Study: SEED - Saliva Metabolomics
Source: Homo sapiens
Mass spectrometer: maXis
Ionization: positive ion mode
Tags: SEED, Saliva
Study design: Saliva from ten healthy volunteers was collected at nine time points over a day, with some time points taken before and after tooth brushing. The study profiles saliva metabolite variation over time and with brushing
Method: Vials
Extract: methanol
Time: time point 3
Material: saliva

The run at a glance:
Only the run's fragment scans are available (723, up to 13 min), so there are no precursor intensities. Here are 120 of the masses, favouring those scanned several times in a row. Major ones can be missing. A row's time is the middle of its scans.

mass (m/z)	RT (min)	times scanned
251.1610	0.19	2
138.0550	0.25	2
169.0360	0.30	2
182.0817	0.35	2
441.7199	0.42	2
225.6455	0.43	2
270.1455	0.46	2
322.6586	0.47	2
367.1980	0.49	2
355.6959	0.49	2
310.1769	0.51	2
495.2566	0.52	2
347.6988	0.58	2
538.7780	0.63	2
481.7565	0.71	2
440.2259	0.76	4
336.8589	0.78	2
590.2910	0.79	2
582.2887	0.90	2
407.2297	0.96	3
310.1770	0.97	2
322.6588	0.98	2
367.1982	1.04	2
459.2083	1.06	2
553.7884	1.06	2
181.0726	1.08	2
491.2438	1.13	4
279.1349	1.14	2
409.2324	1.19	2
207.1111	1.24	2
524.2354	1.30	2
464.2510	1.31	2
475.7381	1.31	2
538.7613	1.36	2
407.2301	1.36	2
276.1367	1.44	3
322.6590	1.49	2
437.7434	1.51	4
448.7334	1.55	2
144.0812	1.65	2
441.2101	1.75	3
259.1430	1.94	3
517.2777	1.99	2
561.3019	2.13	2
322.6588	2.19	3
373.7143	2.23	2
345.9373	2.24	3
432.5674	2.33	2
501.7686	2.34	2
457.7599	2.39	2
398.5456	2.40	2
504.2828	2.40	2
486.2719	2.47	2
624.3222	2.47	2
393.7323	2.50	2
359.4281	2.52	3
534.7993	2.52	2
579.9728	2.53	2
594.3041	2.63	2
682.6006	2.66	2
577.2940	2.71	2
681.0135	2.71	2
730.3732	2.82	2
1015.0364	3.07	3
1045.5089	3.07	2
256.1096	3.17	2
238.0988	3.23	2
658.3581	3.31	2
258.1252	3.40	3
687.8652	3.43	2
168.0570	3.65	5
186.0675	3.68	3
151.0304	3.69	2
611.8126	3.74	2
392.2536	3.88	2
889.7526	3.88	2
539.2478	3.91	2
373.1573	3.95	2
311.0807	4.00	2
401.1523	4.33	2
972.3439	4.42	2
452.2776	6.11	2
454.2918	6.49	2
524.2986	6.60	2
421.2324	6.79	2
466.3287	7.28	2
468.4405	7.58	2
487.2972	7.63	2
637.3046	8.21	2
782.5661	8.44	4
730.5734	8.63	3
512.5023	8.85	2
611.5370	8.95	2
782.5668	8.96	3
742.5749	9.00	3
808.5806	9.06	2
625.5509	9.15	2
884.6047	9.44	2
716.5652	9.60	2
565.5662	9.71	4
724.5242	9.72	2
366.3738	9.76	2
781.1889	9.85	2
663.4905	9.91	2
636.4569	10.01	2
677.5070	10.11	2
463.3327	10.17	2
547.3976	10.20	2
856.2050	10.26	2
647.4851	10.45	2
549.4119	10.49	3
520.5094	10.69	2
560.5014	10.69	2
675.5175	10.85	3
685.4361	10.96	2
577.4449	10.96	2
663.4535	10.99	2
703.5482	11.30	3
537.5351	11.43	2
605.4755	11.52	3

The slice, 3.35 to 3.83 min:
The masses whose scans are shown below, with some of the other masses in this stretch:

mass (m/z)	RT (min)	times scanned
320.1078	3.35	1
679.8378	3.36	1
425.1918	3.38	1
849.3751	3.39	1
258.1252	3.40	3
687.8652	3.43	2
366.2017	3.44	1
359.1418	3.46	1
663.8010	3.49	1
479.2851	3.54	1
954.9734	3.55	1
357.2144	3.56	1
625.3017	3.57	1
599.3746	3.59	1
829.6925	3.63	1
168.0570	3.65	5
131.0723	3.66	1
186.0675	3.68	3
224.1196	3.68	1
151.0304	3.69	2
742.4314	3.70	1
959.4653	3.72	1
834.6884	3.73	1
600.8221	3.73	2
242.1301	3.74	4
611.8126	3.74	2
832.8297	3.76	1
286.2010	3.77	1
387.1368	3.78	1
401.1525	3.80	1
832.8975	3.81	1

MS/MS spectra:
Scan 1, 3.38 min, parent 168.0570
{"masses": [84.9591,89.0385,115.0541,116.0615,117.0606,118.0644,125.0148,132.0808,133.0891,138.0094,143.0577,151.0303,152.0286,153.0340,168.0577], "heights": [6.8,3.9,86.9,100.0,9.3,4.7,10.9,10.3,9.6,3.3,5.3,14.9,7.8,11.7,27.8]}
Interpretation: C9H11ClN+; most likely C9H10ClN as [M+H]+. No structure assigned. (p = 0.76). Class: Benzene and substituted derivatives.
Peaks: 168.0577 C9H11ClN+ (precursor); 151.0303 C9H8Cl+ loss of NH3; 132.0808 C9H10N+ loss of HCl; 125.0148 C7H6Cl+ loss of C2H5N

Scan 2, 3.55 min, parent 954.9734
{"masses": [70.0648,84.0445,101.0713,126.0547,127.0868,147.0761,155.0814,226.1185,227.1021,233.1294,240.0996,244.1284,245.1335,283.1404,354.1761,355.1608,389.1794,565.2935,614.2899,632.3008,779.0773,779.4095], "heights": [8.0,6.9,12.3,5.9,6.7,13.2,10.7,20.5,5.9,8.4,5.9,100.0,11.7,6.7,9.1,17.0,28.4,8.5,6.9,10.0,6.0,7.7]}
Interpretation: By mass alone: 101.0713 C4H9N2O+, 84.0445 C4H6NO+, 70.0648 C4H8N+. No confident formula. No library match.

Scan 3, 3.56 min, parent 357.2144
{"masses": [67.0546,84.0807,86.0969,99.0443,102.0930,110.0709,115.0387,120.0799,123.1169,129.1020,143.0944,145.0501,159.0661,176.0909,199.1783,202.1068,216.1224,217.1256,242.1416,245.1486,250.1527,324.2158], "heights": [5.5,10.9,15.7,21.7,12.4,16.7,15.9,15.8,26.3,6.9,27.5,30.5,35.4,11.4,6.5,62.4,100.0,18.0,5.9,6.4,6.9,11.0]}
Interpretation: Reads as magnesium adduct ion (MgC17H34N2O2Cl+). (p = 0.51)

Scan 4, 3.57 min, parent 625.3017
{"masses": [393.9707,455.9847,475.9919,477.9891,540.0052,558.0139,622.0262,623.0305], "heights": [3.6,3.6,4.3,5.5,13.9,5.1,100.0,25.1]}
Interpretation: Best ion formula, uncertain: C29H45N4O11+. This scan alone may not settle the call. Some main peaks are unassigned, so the spectrum may be mixed.

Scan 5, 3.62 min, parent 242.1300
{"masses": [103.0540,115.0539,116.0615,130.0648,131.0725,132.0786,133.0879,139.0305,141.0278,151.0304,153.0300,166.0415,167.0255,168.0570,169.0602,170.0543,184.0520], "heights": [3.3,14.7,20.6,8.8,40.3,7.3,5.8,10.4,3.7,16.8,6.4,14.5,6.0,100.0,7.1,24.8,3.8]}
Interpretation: Tentatively threo-Dihydrobupropion, CC(NC(C)(C)C)C(O)c1cccc(Cl)c1 (C13H20ClNO, [M+H]+). (p = 0.60). Class: Benzene and substituted derivatives.
Peaks: 168.0570 C9H11ClN+ loss of C4H10O; 139.0305 C8H8Cl+; 115.0539 C9H7+
Possible structures for C13H20ClNO [M+H]+ (probability): 60% threo-Dihydrobupropion, CC(NC(C)(C)C)C(O)c1cccc(Cl)c1; 40% not listed

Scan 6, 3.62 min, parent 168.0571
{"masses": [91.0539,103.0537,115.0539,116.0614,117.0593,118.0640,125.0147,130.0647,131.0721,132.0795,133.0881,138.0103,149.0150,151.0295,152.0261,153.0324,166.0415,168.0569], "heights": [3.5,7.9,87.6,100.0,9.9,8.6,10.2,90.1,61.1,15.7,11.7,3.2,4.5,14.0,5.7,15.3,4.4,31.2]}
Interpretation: Composition C9H11ClN+; not identified further. May be an in-source fragment.

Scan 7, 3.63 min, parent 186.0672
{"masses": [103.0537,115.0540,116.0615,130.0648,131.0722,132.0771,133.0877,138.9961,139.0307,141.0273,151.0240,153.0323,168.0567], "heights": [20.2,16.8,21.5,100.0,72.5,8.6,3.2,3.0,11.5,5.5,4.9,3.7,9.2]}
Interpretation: Best ion formula, uncertain: C9H13ClNO+. Another ion of the same compound would help confirm this.

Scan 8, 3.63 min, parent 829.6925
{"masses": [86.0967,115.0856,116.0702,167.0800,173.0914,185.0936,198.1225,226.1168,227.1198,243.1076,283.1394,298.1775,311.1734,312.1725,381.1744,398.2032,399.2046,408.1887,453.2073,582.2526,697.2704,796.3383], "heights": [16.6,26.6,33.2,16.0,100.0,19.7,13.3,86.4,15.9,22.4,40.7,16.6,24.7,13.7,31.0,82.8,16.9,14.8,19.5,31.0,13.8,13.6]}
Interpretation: By mass alone: 116.0702 C5H10NO2+, 115.0856 C5H11N2O+, 86.0967 C5H12N+. No confident formula. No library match.

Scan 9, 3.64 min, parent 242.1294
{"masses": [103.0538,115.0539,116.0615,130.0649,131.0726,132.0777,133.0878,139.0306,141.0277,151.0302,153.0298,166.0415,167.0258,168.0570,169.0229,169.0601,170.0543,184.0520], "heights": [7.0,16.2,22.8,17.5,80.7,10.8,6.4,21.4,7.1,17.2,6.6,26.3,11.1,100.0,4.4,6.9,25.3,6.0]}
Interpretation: Tentatively threo-Dihydrobupropion, CC(NC(C)(C)C)C(O)c1cccc(Cl)c1 (C13H20ClNO, [M+H]+).

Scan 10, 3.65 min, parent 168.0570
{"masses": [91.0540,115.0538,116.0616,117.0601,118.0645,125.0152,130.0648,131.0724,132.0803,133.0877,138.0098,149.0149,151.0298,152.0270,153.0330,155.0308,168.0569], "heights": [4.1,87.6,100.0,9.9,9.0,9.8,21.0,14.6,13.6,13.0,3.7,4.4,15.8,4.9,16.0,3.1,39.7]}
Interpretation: Composition C9H11ClN+; not identified further. (p = 1.00). Class: Benzene and substituted derivatives. May be an in-source fragment.
Peaks: 168.0569 C9H11ClN+ (precursor); 152.0270 C8H7ClN+ loss of CH4; 151.0298 C9H8Cl+ loss of NH3; 132.0803 C9H10N+ loss of HCl; 125.0152 C7H6Cl+ loss of C2H5N; 91.0540 C7H7+ loss of C2H4ClN

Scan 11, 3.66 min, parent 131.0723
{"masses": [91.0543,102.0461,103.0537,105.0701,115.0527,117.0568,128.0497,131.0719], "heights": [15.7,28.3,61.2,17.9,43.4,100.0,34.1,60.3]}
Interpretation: By mass alone: 91.0543 C7H7+. No confident formula. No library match.

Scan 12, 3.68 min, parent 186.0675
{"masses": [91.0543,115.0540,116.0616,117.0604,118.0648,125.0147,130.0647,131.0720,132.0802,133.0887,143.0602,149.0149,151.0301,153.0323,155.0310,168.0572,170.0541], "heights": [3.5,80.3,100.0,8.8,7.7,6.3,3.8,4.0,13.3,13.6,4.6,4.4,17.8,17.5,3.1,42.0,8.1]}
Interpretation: C9H13ClNO+; most likely C9H12ClNO as [M+H]+. No structure assigned. (p = 0.82). Class: Benzene and substituted derivatives.
Peaks: 168.0572 C9H11ClN+ loss of H2O; 151.0301 C9H8Cl+ loss of H2O + NH3; 132.0802 C9H10N+; 125.0147 C7H6Cl+ loss of C2H7NO

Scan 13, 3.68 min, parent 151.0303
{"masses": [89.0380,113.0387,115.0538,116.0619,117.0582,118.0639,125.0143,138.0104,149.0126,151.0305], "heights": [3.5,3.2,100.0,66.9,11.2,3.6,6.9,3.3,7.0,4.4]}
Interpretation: This mass peaks at the same time as that of scan 1, and together they fit one molecule, C9H10ClN, as [M+H]+ there and [M+H-NH3]+ here. The ion is then C9H8Cl+.
Peaks: 151.0305 C9H8Cl+ (precursor); 125.0143 C7H6Cl+ loss of C2H2; 115.0538 C9H7+ loss of HCl

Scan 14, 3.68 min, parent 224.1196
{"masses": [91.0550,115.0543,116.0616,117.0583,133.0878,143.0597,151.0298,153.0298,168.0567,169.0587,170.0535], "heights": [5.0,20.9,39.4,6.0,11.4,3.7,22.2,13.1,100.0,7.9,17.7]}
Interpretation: Composition C13H19ClN+; not identified further. (p = 1.00). Class: Benzene and substituted derivatives.
Peaks: 168.0567 C9H11ClN+ loss of C4H8; 151.0298 C9H8Cl+ loss of C4H11N; 115.0543 C9H7+; 91.0550 C7H7+

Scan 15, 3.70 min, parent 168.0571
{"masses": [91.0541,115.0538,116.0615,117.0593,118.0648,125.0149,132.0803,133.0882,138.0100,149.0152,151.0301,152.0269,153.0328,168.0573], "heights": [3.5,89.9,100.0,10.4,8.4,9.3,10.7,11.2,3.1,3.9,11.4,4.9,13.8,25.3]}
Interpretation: Appears at about the same time as scan 12, and together they fit one molecule, C9H12ClNO, as [M+H]+ there and [M+H-H2O]+ here. The ion is then C9H11ClN+.
Peaks: 168.0573 C9H11ClN+ (precursor); 152.0269 C8H7ClN+ loss of CH4; 151.0301 C9H8Cl+ loss of NH3; 132.0803 C9H10N+ loss of HCl; 125.0149 C7H6Cl+ loss of C2H5N

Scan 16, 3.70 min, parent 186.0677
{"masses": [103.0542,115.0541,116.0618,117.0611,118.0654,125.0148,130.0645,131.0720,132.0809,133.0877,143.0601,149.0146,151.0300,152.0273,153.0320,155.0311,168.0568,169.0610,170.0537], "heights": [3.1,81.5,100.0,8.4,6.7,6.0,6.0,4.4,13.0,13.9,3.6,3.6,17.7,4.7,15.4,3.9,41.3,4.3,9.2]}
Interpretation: C9H13ClNO+; most likely C9H12ClNO as [M+H]+. No structure assigned. (p = 0.82). Class: Benzene and substituted derivatives.
Peaks: 168.0568 C9H11ClN+ loss of H2O; 152.0273 C8H7ClN+; 151.0300 C9H8Cl+ loss of H2O + NH3; 132.0809 C9H10N+; 125.0148 C7H6Cl+ loss of C2H7NO

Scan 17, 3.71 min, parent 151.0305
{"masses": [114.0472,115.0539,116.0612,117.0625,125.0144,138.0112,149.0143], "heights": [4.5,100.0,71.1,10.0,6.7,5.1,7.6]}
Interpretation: This mass peaks at the same time as that of scan 1, and together they fit one molecule, C9H10ClN, as [M+H]+ there and [M+H-NH3]+ here. So this ion is probably C9H8Cl+.
Peaks: 125.0144 C7H6Cl+ loss of C2H2; 115.0539 C9H7+ loss of HCl

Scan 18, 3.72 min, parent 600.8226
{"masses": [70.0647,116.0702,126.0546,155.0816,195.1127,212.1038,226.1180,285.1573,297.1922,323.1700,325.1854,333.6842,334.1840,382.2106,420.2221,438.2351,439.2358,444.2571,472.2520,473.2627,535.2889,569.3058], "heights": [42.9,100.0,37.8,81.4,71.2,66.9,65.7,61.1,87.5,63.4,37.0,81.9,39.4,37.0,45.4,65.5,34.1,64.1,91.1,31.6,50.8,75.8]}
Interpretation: By mass alone: 116.0702 C5H10NO2+, 70.0647 C4H8N+. No confident formula. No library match.

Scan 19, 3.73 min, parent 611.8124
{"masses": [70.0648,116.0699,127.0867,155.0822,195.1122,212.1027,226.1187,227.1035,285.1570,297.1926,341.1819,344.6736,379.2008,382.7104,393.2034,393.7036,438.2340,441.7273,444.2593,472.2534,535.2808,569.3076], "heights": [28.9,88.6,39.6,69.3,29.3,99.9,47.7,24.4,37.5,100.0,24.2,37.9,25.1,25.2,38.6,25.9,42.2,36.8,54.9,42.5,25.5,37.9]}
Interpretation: By mass alone: 116.0699 C5H10NO2+, 70.0648 C4H8N+. No confident formula. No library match.

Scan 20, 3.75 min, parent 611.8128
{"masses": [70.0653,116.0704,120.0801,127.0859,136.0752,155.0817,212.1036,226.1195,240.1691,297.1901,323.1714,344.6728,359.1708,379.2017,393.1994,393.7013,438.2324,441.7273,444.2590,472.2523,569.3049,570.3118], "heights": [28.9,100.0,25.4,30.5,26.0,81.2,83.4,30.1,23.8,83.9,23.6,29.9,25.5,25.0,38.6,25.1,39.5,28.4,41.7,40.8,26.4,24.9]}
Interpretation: By mass alone: 116.0704 C5H10NO2+, 70.0653 C4H8N+. No confident formula. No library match.

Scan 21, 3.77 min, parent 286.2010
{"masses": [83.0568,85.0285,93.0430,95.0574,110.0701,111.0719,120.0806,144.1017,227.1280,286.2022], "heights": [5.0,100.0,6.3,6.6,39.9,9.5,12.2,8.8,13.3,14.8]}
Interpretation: CAR 8:1, C15H27NO4, [M+H]+; acylcarnitine by its class-specific fragments. Double-bond position and branching are not determined.
Peaks: 286.2022 C15H28NO4+ (precursor); 227.1280 C12H19O4+ loss of C3H9N; 144.1017 C7H14NO2+; 120.0806 C8H10N+; 85.0285 C4H5O2+

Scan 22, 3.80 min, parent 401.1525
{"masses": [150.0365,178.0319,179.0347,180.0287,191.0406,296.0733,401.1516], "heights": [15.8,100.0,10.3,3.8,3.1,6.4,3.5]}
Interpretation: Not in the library, but it fragments like Diltiazem (COc1ccc(C2Sc3ccccc3N(CCN(C)C)C(=O)C2OC(C)=O)cc1) offset by -14.0157 = -CH2. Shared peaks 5, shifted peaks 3. Formula C21H24N2O4S, [M+H]+. Likely change: one CH2 fewer (demethylated form or lower homolog). The scaffold is a hypothesis.
Peaks: 401.1516 C21H25N2O4S+ (precursor); 296.0733 C17H14NO2S+; 180.0287 C8H6NO4+; 178.0319 C9H8NOS+; 150.0365 C8H8NS+

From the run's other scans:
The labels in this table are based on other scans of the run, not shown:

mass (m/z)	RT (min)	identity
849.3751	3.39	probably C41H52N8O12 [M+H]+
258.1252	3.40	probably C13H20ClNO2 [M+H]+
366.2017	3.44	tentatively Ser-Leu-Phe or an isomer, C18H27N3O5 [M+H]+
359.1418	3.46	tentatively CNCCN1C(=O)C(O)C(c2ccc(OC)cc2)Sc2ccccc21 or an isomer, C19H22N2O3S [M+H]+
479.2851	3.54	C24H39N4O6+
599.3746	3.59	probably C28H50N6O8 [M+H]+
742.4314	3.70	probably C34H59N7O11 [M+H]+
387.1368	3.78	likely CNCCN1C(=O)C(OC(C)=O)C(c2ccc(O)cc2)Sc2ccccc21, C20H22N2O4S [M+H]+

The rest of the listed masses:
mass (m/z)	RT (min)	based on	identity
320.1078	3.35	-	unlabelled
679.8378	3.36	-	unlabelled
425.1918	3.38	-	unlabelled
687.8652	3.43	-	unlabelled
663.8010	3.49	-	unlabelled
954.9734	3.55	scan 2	unlabelled
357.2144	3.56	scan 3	probably a magnesium adduct ion
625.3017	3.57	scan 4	tentatively C29H45N4O11+ (the spectrum may be mixed)
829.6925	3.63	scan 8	unlabelled
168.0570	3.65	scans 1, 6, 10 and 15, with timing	probably [M+H-H2O]+ of the molecule that gives 186.0675 (C9H12ClNO)
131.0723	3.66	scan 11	unlabelled
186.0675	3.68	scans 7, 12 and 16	probably C9H12ClNO [M+H]+
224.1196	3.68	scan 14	C13H19ClN+
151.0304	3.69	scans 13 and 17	C9H8Cl+
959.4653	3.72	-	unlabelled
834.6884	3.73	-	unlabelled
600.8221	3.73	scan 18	unlabelled
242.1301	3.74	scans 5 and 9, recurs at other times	tentatively threo-Dihydrobupropion, C13H20ClNO [M+H]+ (perhaps background, or a peak's tail)
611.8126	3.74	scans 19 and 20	unlabelled
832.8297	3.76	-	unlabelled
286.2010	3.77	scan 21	CAR 8:1, C15H27NO4 [M+H]+
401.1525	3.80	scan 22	probably C21H24N2O4S [M+H]+
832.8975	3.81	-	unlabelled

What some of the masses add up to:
- At 3.68 min, 2 masses probably come from one molecule, C9H12ClNO: 186.0675 [M+H]+ and 168.0570 [M+H-H2O]+.